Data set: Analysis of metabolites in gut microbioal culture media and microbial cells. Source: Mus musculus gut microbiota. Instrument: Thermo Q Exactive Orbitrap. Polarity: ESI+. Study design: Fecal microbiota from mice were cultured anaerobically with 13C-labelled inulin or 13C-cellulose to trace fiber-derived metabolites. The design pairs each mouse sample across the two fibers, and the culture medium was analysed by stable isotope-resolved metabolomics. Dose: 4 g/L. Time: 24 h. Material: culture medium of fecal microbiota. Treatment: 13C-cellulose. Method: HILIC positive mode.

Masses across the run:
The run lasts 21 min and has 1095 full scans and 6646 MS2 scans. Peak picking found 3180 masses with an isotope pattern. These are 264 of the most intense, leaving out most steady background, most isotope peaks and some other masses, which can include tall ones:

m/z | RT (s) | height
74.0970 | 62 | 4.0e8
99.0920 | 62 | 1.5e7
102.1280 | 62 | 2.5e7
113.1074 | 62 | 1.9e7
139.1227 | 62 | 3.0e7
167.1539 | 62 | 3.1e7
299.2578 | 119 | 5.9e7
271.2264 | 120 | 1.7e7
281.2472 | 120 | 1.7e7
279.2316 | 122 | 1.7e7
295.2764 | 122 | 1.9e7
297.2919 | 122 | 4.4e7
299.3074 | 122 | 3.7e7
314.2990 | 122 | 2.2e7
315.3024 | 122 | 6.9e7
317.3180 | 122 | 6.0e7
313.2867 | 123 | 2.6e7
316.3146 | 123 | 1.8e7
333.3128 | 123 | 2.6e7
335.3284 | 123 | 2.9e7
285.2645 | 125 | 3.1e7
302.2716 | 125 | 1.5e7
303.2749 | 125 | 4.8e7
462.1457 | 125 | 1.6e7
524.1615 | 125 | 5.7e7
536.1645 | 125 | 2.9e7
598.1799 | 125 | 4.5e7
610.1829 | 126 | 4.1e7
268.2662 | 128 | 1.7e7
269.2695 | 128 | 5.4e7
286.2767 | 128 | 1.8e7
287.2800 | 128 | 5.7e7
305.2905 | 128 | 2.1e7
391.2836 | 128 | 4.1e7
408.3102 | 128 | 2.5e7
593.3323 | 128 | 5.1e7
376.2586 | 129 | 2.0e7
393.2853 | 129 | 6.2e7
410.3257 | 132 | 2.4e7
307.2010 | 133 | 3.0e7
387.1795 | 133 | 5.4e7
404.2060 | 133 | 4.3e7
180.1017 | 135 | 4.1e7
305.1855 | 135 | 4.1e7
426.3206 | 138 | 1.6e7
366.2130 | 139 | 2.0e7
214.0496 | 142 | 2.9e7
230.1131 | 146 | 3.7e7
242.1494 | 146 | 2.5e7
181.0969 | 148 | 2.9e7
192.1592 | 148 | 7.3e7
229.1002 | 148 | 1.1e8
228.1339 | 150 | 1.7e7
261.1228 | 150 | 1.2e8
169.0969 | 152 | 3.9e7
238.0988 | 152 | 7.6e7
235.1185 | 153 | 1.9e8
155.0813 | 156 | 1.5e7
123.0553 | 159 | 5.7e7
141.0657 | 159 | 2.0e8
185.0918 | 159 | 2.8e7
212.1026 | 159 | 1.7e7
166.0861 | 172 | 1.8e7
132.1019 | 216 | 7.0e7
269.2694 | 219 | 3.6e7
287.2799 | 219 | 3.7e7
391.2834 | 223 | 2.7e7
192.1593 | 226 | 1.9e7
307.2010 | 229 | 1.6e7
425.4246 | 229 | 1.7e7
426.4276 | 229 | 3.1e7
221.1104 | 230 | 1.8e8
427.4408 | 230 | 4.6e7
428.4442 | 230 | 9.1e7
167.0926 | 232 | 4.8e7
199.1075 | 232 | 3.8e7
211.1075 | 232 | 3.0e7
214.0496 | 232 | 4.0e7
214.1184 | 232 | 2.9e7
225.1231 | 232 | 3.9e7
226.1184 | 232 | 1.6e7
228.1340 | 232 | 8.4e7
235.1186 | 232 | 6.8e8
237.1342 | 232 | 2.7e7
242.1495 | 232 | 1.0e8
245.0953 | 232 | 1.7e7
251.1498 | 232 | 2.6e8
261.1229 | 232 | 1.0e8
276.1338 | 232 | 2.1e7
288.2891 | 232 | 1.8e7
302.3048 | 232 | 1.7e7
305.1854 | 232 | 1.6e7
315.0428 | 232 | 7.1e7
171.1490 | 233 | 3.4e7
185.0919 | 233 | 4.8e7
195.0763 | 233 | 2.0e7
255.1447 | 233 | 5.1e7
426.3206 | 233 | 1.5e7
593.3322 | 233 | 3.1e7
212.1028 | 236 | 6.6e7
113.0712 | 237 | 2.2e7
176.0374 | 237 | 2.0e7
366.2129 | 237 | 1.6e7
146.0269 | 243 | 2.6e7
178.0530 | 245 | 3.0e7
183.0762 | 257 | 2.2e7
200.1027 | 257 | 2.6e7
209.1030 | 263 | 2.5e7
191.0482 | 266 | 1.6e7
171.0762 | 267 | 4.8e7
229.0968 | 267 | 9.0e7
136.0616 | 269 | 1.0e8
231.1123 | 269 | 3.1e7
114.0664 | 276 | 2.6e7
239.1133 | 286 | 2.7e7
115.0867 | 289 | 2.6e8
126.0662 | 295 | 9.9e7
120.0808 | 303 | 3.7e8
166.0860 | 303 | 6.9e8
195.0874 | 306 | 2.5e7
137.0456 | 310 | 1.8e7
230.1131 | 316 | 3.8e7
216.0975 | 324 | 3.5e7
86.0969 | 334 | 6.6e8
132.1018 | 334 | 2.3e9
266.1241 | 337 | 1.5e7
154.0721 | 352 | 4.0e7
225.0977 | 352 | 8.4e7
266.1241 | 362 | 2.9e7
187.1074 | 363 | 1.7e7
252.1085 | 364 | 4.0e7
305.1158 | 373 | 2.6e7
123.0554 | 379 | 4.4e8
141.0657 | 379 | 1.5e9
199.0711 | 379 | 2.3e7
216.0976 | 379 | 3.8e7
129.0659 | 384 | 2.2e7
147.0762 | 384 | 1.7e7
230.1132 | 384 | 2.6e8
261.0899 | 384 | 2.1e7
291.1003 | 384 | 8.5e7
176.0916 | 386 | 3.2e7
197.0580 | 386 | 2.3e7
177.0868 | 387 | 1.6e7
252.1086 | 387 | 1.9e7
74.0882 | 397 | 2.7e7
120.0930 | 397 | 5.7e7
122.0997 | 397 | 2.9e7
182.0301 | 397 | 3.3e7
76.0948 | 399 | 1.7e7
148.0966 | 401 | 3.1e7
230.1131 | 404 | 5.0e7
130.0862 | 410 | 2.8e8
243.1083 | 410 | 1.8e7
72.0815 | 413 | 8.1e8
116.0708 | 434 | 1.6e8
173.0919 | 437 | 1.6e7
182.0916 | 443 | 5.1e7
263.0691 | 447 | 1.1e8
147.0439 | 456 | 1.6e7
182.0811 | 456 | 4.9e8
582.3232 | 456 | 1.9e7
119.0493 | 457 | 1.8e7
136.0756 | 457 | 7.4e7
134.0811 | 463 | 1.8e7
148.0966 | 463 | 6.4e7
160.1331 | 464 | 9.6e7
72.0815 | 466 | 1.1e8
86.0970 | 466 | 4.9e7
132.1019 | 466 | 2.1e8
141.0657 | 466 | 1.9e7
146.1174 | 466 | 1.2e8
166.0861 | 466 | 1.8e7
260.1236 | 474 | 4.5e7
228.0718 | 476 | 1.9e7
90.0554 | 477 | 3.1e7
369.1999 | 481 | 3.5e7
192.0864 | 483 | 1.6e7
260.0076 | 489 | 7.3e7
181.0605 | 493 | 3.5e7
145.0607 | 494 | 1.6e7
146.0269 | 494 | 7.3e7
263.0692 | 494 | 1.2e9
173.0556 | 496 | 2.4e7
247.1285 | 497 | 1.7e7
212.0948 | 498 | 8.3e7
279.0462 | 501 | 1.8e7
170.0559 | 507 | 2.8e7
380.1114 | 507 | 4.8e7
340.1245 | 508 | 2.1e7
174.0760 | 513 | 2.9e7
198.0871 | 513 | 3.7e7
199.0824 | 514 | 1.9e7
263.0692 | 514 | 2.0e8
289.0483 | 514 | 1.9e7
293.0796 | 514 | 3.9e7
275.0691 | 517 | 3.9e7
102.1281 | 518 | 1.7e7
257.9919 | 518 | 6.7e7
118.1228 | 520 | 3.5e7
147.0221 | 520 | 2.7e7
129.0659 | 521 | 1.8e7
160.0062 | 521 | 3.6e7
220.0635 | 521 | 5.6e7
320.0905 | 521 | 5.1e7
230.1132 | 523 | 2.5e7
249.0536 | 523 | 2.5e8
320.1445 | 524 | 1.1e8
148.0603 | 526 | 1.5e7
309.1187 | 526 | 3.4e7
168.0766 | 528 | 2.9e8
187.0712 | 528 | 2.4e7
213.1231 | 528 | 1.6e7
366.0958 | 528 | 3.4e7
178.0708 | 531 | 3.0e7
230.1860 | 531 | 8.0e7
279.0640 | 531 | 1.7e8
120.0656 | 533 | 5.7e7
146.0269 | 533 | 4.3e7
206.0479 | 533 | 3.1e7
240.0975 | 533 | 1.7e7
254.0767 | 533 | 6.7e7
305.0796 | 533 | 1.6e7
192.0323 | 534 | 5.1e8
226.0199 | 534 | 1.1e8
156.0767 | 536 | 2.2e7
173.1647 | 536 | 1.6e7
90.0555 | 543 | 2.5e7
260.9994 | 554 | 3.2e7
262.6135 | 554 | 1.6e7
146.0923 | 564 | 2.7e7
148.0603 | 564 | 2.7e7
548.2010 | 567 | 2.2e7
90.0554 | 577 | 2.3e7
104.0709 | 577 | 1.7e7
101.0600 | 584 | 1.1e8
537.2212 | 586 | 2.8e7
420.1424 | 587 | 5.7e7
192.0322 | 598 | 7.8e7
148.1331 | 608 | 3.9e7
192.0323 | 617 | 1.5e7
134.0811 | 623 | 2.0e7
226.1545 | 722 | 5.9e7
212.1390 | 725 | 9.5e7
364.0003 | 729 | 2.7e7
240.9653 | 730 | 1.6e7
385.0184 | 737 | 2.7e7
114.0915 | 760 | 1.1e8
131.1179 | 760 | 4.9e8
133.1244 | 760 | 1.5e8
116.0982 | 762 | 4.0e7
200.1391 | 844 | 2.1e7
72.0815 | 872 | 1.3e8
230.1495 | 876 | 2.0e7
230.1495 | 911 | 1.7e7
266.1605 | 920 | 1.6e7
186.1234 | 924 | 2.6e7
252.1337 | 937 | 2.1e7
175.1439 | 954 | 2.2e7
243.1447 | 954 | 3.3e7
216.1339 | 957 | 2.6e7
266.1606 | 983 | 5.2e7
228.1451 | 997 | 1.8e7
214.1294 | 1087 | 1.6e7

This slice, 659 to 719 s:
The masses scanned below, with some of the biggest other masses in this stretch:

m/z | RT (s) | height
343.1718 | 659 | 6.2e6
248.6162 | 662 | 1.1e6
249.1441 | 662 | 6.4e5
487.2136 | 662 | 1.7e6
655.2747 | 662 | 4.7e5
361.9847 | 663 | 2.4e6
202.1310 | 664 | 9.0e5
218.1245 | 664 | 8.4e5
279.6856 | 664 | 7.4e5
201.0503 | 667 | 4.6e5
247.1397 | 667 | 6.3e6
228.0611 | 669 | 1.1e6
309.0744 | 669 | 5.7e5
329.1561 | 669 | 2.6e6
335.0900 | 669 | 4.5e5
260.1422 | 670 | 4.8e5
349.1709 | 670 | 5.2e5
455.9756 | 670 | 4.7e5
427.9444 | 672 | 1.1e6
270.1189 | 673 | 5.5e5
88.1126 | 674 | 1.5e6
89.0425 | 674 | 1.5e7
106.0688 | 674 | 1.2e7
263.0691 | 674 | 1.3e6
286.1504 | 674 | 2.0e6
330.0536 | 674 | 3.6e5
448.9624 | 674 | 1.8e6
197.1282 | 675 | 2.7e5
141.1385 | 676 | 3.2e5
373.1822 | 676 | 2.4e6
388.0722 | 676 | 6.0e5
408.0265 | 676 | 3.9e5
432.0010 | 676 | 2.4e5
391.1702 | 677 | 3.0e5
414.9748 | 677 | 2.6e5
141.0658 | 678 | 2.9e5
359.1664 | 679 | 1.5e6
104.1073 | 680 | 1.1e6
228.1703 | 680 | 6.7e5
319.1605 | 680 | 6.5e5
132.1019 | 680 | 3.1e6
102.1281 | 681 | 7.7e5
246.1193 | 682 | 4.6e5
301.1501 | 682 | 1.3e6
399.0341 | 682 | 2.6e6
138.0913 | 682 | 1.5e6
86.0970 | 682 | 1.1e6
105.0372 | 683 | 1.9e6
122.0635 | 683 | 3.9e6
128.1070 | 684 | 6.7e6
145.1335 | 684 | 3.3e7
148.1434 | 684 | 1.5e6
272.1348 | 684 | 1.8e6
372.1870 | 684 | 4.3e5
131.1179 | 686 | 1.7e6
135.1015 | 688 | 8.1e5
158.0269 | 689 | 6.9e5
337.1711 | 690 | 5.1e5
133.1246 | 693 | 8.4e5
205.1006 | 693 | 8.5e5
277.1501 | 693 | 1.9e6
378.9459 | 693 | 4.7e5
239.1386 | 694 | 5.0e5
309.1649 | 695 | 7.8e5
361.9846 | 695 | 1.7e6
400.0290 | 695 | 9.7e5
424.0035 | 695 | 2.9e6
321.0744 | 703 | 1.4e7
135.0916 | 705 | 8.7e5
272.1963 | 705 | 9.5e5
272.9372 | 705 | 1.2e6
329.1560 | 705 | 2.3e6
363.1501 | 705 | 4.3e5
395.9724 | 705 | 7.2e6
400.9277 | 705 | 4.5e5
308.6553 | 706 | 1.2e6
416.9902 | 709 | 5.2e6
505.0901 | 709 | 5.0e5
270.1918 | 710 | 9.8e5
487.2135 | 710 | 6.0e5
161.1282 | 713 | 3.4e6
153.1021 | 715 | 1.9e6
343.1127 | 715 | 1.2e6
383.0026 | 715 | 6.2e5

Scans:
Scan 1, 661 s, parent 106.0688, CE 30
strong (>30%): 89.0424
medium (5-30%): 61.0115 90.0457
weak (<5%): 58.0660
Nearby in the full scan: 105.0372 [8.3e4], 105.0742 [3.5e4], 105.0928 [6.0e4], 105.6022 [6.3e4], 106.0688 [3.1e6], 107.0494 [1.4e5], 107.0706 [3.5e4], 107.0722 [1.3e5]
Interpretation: The ion is C4H12NS+. Likely class: Thioethers.
Annotated peaks: 89.0424 C4H9S+ (NH3 lost); 61.0115 C2H5S+ (C2H7N lost)

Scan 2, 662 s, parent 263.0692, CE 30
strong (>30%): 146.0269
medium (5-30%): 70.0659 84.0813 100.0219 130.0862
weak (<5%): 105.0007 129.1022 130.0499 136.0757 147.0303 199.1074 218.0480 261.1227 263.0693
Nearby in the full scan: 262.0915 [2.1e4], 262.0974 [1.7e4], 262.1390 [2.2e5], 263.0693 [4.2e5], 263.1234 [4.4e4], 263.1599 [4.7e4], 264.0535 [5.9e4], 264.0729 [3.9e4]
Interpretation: C9H15N2O5S+; most likely C9H14N2O5S as [M+H]+. No structure assigned.
Annotated peaks: 263.0693 C9H15N2O5S+ (precursor); 218.0480 C8H12NO4S+ (CH3NO lost); 199.1074 C9H15N2O3+ (O2S lost); 146.0269 C5H8NO2S+; 136.0757 C8H10NO+; 130.0862 C6H12NO2+; 130.0499 C5H8NO3+; 100.0219 C4H6NS+; 84.0813 C5H10N+; 70.0659 C4H8N+

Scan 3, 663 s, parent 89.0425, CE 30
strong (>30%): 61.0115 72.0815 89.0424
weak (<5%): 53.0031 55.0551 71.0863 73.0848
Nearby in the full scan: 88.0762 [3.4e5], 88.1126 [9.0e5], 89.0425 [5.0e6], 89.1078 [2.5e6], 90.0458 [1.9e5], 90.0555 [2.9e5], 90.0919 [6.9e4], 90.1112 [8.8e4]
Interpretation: Appears at about the same time as scan 1, which has this ion among its fragments, so it may be a piece broken off in the ion source. From this scan alone: The ion is C4H9S+. This scan alone may not settle the call.
Possible structures for C4H8S [M+H]+ (probability): 0.32 Tetrahydrothiophene, C1CCSC1; 0.03 CS12CC1C2; 0.03 but-2-ene-2-thiol, CC=C(C)S; 0.03 1-(methylthio)prop-1-ene, CC=CSC; 0.59 something else
Annotated peaks: 89.0424 C4H9S+ (precursor); 61.0115 C2H5S+ (C2H4 lost)

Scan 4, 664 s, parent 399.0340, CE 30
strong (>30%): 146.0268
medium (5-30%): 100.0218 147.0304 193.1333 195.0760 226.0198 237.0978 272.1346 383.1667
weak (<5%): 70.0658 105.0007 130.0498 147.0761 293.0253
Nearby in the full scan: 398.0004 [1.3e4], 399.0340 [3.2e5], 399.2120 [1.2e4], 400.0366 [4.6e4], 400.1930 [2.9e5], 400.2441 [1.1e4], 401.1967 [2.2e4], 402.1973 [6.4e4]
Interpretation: Ranked ion formulas (unconfirmed): C11H15N2O12S+, score 0.17.

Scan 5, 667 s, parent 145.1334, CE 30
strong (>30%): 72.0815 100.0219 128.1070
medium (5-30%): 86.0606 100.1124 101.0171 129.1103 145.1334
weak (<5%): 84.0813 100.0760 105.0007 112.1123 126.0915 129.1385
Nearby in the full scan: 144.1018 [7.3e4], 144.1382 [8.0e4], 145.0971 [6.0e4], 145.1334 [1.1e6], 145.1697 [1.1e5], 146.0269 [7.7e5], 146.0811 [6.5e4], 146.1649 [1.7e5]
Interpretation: C7H17N2O+; most likely C7H16N2O as [M+H]+. No structure assigned.
Possible structures for C7H16N2O [M+H]+ (probability): 0.17 N-(4-aminobutyl)propanamide, CCC(=O)NCCCCN (in silico); 0.83 something else
Annotated peaks: 145.1334 C7H17N2O+ (precursor); 128.1070 C7H14NO+ (NH3 lost); 100.1124 C6H14N+ (CH3NO lost); 100.0760 C5H10NO+ (C2H7N lost); 86.0606 C4H8NO+ (C3H9N lost); 72.0815 C4H10N+ (C3H7NO lost)

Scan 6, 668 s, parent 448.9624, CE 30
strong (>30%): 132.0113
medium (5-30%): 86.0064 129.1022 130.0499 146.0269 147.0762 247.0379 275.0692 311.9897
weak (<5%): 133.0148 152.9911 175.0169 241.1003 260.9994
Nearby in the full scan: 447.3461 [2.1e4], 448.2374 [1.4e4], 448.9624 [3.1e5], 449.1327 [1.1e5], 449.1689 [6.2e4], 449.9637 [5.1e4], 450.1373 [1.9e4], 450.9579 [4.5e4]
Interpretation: Small ions: 147.0762 C5H11N2O3+, 130.0499 C5H8NO3+.

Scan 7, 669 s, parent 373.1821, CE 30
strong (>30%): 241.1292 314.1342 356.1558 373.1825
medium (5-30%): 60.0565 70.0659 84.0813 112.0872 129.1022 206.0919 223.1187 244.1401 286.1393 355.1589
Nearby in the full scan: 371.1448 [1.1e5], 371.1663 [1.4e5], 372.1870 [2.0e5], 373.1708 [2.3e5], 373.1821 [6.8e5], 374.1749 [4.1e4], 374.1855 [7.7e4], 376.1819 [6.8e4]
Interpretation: Losses from the precursor: NH3 to 356.1558, C5H7NO3 to 244.1401. Small ions: 84.0813 C5H10N+, 70.0659 C4H8N+.

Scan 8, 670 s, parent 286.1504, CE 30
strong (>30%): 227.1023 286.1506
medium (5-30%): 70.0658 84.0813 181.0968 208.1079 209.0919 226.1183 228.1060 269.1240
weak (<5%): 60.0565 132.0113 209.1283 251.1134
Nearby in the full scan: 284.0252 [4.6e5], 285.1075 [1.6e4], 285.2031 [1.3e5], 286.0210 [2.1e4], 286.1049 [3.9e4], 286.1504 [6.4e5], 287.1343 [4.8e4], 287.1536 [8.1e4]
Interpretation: C11H20N5O4+; most likely C11H19N5O4 as [M+H]+. No structure assigned. Likely class: Carboxylic acids and derivatives.
Possible structures for C11H19N5O4 [M+H]+ (probability): 0.50 cyclo(L-arginyl-glutamyl), N=C(N)NCCCC1NC(=O)C(CCC(=O)O)NC1=O; 0.03 NC(N)=NCCCC(NC(=O)C1CCC(=O)N1)C(=O)O; 0.47 something else
Annotated peaks: 286.1506 C11H20N5O4+ (precursor); 269.1240 C11H17N4O4+ (NH3 lost); 251.1134 C11H15N4O3+ (H2O + NH3 lost); 227.1023 C10H15N2O4+ (CH5N3 lost); 226.1183 C10H16N3O3+ (CH4N2O lost); 209.0919 C10H13N2O3+ (CH7N3O lost); 208.1079 C10H14N3O2+ (CH6N2O2 lost); 181.0968 C9H13N2O2+; 84.0813 C5H10N+; 70.0658 C4H8N+

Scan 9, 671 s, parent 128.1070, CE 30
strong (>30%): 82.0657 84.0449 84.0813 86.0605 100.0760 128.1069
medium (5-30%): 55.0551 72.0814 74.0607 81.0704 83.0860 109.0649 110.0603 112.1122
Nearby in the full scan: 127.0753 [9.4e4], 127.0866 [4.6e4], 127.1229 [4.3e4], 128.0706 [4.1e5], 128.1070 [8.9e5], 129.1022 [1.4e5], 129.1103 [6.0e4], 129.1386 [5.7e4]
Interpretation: Elutes with scan 5, and together they fit one molecule, C7H16N2O, as [M+H]+ there and [M+H-NH3]+ here. The ion is then C7H14NO+.
Annotated peaks: 128.1069 C7H14NO+ (precursor); 100.0760 C5H10NO+ (C2H4 lost); 86.0605 C4H8NO+ (C3H6 lost); 84.0813 C5H10N+ (C2H4O lost); 84.0449 C4H6NO+ (C3H8 lost); 83.0860 C6H11+ (CH3NO lost); 82.0657 C5H8N+ (C2H6O lost); 81.0704 C6H9+ (CH5NO lost); 74.0607 C3H8NO+ (C4H6 lost); 72.0814 C4H10N+ (C3H4O lost); 55.0551 C4H7+ (C3H7NO lost)

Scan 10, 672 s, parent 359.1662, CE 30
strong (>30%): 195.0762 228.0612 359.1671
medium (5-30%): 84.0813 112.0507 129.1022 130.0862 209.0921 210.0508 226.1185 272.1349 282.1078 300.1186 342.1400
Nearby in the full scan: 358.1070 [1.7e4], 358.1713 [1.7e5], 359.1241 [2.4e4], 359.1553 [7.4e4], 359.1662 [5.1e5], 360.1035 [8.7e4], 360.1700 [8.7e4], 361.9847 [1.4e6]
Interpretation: C13H23N6O6+; most likely C13H22N6O6 as [M+H]+. No structure assigned. This scan alone may not settle the call.
Possible structures for C13H22N6O6 [M+H]+ (probability): 0.10 NC(N)=NCCCC1NC(=O)C(CC(=O)NC(CO)C(=O)O)NC1=O (in silico); 0.90 something else
Annotated peaks: 359.1671 C13H23N6O6+ (precursor); 342.1400 C13H20N5O6+ (NH3 lost); 300.1186 C12H18N3O6+ (CH5N3 lost); 272.1349 C10H18N5O4+ (C3H5NO2 lost); 228.0612 C8H10N3O5+; 226.1185 C10H16N3O3+; 210.0508 C8H8N3O4+; 209.0921 C10H13N2O3+; 195.0762 C9H11N2O3+; 130.0862 C6H12NO2+; 129.1022 C6H13N2O+; 112.0507 C4H6N3O+; 84.0813 C5H10N+

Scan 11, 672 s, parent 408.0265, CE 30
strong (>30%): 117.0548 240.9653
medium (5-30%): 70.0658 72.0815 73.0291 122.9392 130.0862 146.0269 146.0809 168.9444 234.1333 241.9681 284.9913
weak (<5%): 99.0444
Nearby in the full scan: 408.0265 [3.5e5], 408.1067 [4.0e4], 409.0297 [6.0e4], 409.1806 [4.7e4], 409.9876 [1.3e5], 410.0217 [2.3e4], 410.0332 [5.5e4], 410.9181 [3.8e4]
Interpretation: Small ions: 146.0809 C6H12NO3+, 117.0548 C5H9O3+, 73.0291 C3H5O2+, 72.0815 C4H10N+, 70.0658 C4H8N+.

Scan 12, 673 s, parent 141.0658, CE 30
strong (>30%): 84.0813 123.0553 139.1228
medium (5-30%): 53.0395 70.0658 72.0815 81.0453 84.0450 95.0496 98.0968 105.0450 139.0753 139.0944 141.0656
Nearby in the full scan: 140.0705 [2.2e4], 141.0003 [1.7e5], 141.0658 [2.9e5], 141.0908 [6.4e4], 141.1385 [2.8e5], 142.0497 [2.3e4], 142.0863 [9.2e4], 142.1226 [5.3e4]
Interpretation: C6H9N2O2+; most likely C6H8N2O2 as [M+H]+. No structure assigned. Some main peaks are unassigned, so the spectrum may be mixed. The spectrum may be mixed.

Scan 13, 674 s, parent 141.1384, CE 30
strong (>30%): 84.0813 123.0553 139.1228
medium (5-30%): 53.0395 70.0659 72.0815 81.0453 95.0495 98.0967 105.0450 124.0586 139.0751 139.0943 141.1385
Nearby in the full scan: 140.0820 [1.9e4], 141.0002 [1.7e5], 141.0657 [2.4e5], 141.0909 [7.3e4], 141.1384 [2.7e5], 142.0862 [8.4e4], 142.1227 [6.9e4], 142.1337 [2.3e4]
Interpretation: C8H17N2+; most likely C8H16N2 as [M+H]+. No structure assigned. The spectrum may be mixed.

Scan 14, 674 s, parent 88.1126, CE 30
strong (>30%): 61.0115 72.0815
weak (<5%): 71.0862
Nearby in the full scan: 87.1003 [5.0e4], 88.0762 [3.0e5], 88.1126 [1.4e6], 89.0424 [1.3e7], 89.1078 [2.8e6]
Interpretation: Best ion formula, uncertain: C5H14N+. Some main peaks are unassigned, so the spectrum may be mixed.

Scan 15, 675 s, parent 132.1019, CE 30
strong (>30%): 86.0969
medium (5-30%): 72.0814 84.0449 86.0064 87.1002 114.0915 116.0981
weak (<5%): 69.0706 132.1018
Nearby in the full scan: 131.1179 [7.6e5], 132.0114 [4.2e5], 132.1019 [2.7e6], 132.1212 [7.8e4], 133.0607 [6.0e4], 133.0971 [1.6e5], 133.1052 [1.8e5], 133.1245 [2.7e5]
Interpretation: The ion is C6H14NO2+. Likely class: Carboxylic acids and derivatives. Possibly formed in the source.
Annotated peaks: 132.1018 C6H14NO2+ (precursor); 114.0915 C6H12NO+ (H2O lost); 86.0969 C5H12N+ (CH2O2 lost); 84.0449 C4H6NO+; 72.0814 C4H10N+ (C2H4O2 lost)

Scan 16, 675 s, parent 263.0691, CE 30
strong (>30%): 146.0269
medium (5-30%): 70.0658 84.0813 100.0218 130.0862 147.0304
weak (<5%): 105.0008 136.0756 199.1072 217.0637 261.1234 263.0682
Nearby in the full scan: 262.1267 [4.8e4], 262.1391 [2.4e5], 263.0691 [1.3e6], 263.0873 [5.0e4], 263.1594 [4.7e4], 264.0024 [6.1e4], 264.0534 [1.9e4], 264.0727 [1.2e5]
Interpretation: C9H15N2O5S+; most likely C9H14N2O5S as [M+H]+. No structure assigned. Likely class: Carboxylic acids and derivatives.
Annotated peaks: 263.0682 C9H15N2O5S+ (precursor); 146.0269 C5H8NO2S+; 130.0862 C6H12NO2+; 105.0008 C3H5O2S+; 100.0218 C4H6NS+; 84.0813 C5H10N+; 70.0658 C4H8N+

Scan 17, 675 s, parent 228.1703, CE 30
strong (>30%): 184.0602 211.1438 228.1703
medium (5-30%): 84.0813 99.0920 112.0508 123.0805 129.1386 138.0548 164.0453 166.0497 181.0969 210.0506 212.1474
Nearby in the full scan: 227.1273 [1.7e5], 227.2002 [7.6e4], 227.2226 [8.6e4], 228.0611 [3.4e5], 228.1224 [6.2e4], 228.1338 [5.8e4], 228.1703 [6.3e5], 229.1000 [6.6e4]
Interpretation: Best ion formula, uncertain: C11H22N3O2+.
Annotated peaks: 228.1703 C11H22N3O2+ (precursor); 211.1438 C11H19N2O2+ (NH3 lost); 129.1386 C7H17N2+ (C4H5NO2 lost); 123.0805 C8H11O+; 112.0508 C4H6N3O+; 99.0920 C5H11N2+; 84.0813 C5H10N+

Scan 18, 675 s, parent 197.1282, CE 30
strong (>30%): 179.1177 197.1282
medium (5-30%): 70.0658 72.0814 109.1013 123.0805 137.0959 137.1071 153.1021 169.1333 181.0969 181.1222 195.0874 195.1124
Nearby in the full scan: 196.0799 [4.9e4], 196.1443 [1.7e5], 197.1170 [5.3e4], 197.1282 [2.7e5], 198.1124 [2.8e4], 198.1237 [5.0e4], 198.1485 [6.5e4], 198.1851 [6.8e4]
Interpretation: The ion is C10H17N2O2+.
Annotated peaks: 197.1282 C10H17N2O2+ (precursor); 181.0969 C9H13N2O2+ (CH4 lost); 179.1177 C10H15N2O+ (H2O lost); 169.1333 C9H17N2O+ (CO lost); 153.1021 C8H13N2O+ (C2H4O lost); 137.1071 C8H13N2+ (C2H4O2 lost); 137.0959 C9H13O+ (CH4N2O lost); 123.0805 C8H11O+ (C2H6N2O lost); 109.1013 C8H13+ (C2H4N2O2 lost); 72.0814 C4H10N+; 70.0658 C4H8N+

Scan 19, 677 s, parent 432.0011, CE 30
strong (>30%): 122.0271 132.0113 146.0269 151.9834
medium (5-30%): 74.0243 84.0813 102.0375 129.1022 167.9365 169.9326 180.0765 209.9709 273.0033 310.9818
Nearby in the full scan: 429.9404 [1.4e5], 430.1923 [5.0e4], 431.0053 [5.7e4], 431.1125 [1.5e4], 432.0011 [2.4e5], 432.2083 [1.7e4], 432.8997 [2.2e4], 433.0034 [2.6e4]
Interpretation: Small ions: 84.0813 C5H10N+, 74.0243 C2H4NO2+.

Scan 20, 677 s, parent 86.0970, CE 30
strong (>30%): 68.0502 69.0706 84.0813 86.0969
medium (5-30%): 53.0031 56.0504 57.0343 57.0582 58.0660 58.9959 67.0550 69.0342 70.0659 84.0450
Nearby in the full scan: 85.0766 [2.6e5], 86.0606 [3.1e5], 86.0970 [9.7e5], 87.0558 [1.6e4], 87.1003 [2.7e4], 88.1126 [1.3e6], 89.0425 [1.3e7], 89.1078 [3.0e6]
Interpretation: C5H12N+; most likely C5H11N as [M+H]+. No structure assigned.

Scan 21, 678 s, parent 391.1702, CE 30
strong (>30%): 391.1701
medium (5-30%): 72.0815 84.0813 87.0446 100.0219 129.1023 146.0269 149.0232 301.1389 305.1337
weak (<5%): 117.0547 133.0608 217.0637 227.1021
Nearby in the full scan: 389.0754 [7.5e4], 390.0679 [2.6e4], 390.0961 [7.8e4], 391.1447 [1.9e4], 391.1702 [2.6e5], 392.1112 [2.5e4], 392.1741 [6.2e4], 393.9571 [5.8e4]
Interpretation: Small ions: 117.0547 C5H9O3+, 87.0446 C4H7O2+, 84.0813 C5H10N+, 72.0815 C4H10N+.

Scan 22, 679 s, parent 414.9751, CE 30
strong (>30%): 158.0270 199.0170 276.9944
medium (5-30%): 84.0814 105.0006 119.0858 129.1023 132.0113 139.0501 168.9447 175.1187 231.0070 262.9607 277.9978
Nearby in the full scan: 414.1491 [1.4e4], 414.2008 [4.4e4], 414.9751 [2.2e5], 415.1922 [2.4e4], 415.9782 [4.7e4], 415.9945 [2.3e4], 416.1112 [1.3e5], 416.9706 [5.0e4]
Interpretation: Ranked ion formulas (unconfirmed): C10H11N2O12S2+, score 0.16. Small ions: 139.0501 C6H7N2O2+, 119.0858 C9H11+, 84.0814 C5H10N+.

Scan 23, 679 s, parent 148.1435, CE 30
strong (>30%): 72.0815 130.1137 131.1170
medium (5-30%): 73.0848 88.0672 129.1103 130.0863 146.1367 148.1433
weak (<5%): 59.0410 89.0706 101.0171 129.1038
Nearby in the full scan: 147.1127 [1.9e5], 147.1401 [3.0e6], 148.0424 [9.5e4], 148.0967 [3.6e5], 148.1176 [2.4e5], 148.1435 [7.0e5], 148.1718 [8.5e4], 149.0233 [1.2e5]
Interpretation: Best ion formula, uncertain: C6H18N3O+. This ion alone may not settle the call. The spectrum may be mixed.

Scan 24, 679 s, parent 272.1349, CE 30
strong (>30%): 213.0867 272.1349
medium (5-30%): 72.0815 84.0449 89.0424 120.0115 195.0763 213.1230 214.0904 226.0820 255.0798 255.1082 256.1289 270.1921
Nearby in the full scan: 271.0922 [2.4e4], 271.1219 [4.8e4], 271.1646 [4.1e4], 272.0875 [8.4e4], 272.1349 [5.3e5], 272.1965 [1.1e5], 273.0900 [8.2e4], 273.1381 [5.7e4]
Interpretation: C10H18N5O4+; most likely C10H17N5O4 as [M+H]+. No structure assigned.
Possible structures for C10H17N5O4 [M+H]+ (probability): 0.12 cyclo(L-arginyl-aspartyl), N=C(N)NCCCC1NC(=O)C(CC(=O)O)NC1=O; 0.88 something else
Annotated peaks: 272.1349 C10H18N5O4+ (precursor); 255.1082 C10H15N4O4+ (NH3 lost); 226.0820 C9H12N3O4+ (CH6N2 lost); 213.0867 C9H13N2O4+ (CH5N3 lost); 195.0763 C9H11N2O3+ (CH7N3O lost); 84.0449 C4H6NO+; 72.0815 C4H10N+

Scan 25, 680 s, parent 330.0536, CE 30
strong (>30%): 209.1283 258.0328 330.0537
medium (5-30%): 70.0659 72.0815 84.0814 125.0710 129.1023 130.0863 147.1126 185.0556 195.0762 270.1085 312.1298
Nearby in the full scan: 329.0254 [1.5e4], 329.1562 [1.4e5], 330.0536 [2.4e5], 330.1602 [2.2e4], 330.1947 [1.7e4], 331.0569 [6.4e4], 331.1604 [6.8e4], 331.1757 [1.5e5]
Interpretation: Small ions: 84.0814 C5H10N+, 72.0815 C4H10N+, 70.0659 C4H8N+.

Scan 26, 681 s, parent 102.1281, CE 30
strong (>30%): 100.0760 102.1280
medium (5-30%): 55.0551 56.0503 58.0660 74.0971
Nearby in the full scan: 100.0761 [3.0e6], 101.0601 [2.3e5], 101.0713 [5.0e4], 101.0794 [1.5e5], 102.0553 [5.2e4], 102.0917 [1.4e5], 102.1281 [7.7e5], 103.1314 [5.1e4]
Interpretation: Best ion formula, uncertain: C6H16N+. Some main peaks are unassigned, so the spectrum may be mixed.

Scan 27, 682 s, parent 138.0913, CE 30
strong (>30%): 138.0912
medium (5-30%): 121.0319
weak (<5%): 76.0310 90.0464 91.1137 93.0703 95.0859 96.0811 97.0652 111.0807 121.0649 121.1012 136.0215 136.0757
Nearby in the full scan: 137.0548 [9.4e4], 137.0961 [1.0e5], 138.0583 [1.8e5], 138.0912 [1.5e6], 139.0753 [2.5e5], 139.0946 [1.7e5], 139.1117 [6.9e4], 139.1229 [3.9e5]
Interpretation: The ion is C8H12NO+.

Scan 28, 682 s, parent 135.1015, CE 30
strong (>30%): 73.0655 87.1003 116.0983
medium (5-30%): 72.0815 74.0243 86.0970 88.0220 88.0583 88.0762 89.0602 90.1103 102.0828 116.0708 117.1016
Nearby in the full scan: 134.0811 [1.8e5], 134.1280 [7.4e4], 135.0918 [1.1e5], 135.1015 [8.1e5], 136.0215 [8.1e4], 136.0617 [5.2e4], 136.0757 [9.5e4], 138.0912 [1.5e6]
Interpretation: Losses from the precursor: C2H6O to 89.0602. Small ions: 89.0602 C4H9O2+, 88.0762 C4H10NO+, 86.0970 C5H12N+, 73.0655 C4H9O+, 72.0815 C4H10N+.

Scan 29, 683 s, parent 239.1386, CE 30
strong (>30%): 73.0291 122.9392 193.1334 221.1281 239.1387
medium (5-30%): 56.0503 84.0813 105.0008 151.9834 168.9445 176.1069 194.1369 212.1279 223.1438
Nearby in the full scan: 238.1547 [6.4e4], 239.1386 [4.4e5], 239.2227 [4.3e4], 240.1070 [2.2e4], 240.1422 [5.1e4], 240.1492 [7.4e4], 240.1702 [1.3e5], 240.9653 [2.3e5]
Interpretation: Best ion formula, uncertain: C12H19N2O3+.
Annotated peaks: 239.1387 C12H19N2O3+ (precursor); 221.1281 C12H17N2O2+ (H2O lost); 212.1279 C11H18NO3+ (HCN lost); 193.1334 C11H17N2O+ (CH2O2 lost); 176.1069 C11H14NO+ (CH5NO2 lost); 84.0813 C5H10N+; 73.0291 C3H5O2+; 56.0503 C3H6N+

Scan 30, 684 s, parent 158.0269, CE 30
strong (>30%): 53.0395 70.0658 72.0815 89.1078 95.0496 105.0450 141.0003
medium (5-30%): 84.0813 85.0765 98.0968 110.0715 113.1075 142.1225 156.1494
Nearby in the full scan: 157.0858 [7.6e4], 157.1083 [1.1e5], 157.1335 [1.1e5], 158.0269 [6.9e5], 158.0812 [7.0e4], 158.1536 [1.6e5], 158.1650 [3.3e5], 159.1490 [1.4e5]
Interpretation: Tentatively Benzenesulfonamide, NS(=O)(=O)c1ccccc1 (C6H7NO2S, [M+H]+). Some main peaks are unassigned, so the spectrum may be mixed. The spectrum may be mixed.

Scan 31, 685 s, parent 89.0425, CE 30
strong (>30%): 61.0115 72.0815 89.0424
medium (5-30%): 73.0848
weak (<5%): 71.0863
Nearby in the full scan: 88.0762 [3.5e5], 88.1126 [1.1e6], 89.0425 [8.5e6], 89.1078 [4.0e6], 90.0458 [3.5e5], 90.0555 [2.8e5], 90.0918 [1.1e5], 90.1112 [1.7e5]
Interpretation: This mass peaks at the same time as that of scan 1, which has this ion among its fragments, so it may be a piece formed before the scan. From this scan alone: Best ion formula, uncertain: C4H9S+. This spectrum alone may not be enough to confirm it.

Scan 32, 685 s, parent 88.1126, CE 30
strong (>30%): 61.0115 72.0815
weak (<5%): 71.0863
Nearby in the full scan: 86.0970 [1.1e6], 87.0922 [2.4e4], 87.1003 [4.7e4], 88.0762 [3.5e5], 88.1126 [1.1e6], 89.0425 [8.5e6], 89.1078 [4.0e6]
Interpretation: Best ion formula, uncertain: C5H14N+. Likely class: Organonitrogen compounds.
Possible structures for C5H13N [M+H]+ (probability): 0.23 Isoamylamine, CC(C)CCN; 0.11 2-Methylbutylamine, CCC(C)CN; 0.10 2-Amino-3-methylbutane, CC(C)C(C)N; 0.07 N,N-Dimethylisopropylamine, CC(C)N(C)C; 0.49 something else
Annotated peaks: 72.0815 C4H10N+ (CH4 lost)

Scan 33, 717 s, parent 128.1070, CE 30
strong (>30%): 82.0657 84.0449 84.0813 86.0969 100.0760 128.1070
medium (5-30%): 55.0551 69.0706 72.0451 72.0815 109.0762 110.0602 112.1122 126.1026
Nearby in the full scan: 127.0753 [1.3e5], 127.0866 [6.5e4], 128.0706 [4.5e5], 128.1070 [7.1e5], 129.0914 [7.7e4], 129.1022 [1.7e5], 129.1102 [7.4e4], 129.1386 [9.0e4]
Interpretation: This mass peaks at the same time as that of scan 5, and the two masses fit one molecule, C7H16N2O, as [M+H]+ there and [M+H-NH3]+ here. That would make the ion C7H14NO+.
Annotated peaks: 128.1070 C7H14NO+ (precursor); 100.0760 C5H10NO+ (C2H4 lost); 86.0969 C5H12N+ (C2H2O lost); 84.0813 C5H10N+ (C2H4O lost); 84.0449 C4H6NO+ (C3H8 lost); 82.0657 C5H8N+ (C2H6O lost); 72.0815 C4H10N+ (C3H4O lost); 72.0451 C3H6NO+ (C4H8 lost); 69.0706 C5H9+ (C2H5NO lost); 55.0551 C4H7+ (C3H7NO lost)

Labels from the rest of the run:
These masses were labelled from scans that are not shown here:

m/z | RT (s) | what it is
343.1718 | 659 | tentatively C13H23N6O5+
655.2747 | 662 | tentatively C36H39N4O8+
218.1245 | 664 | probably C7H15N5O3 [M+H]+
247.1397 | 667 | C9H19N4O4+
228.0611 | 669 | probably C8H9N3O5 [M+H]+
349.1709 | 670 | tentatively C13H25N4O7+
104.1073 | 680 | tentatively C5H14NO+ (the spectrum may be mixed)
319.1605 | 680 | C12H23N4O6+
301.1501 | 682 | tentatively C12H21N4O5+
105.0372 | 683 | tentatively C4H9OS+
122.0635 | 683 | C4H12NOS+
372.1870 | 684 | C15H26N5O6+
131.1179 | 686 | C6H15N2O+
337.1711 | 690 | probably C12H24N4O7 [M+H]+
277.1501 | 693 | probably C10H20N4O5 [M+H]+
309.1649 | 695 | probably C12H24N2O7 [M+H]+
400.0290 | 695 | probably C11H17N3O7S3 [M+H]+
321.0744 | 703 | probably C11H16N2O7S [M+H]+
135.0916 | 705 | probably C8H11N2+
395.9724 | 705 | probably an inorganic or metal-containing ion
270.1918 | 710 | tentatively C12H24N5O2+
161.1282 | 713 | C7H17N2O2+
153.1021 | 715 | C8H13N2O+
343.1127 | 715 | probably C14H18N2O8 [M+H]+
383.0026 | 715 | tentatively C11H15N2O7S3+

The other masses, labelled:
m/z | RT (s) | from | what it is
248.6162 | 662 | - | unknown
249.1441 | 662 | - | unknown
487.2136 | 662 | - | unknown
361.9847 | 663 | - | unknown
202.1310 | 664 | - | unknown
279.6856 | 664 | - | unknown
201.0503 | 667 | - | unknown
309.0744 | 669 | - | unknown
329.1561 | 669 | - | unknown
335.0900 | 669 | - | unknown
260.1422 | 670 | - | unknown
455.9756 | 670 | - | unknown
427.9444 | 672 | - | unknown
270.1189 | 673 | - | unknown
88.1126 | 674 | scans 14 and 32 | tentatively C5H14N+ (the spectrum may be mixed)
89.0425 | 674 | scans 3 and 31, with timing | C4H9S+, probably an in-source fragment of the molecule that gives 106.0688 (C4H12NS+)
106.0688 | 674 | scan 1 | C4H12NS+
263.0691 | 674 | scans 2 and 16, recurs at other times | probably C9H14N2O5S [M+H]+ (perhaps background, or a peak's tail)
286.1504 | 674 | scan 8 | probably C11H19N5O4 [M+H]+
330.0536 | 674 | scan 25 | unknown
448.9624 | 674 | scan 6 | unknown
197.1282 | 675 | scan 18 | C10H17N2O2+
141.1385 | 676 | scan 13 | probably C8H16N2 [M+H]+ (the spectrum may be mixed)
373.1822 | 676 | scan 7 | unknown
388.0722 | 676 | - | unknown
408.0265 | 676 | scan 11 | unknown
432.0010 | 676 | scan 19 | unknown
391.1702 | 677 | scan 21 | unknown
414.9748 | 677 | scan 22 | unknown
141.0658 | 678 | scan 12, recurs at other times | probably C6H8N2O2 [M+H]+ (the spectrum may be mixed) (perhaps background, or a peak's tail)
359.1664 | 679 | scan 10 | probably C13H22N6O6 [M+H]+
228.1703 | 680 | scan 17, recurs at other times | tentatively C11H22N3O2+ (perhaps background, or a peak's tail)
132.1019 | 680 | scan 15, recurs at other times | C6H14NO2+ (perhaps background, or a peak's tail)
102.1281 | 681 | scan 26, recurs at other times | tentatively C6H16N+ (the spectrum may be mixed) (perhaps background, or a peak's tail)
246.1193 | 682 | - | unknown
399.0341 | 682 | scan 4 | unknown
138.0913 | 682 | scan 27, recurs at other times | probably C8H12NO+ (perhaps background, or a peak's tail)
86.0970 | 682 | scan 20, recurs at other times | probably C5H11N [M+H]+ (perhaps background, or a peak's tail)
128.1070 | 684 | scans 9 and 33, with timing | probably [M+H-NH3]+ of the molecule that gives 145.1335 (C7H16N2O)
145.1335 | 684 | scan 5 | probably C7H16N2O [M+H]+
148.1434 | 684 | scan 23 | tentatively C6H18N3O+ (the spectrum may be mixed)
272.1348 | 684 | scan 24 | probably C10H17N5O4 [M+H]+
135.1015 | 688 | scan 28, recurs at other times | unknown (perhaps background, or a peak's tail)
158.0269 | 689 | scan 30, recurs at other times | tentatively Benzenesulfonamide, C6H7NO2S [M+H]+ (the spectrum may be mixed) (perhaps background, or a peak's tail)
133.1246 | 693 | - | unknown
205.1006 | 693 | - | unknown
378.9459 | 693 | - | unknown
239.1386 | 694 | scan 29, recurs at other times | tentatively C12H19N2O3+ (perhaps background, or a peak's tail)
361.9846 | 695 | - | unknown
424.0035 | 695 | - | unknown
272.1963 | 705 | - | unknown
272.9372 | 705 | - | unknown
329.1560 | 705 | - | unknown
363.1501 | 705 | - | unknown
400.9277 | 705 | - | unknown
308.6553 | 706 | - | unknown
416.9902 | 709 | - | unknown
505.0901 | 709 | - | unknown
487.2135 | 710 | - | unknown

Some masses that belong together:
- At 684 s, 2 masses probably come from one molecule, C7H16N2O: 145.1335 [M+H]+ and 128.1070 [M+H-NH3]+.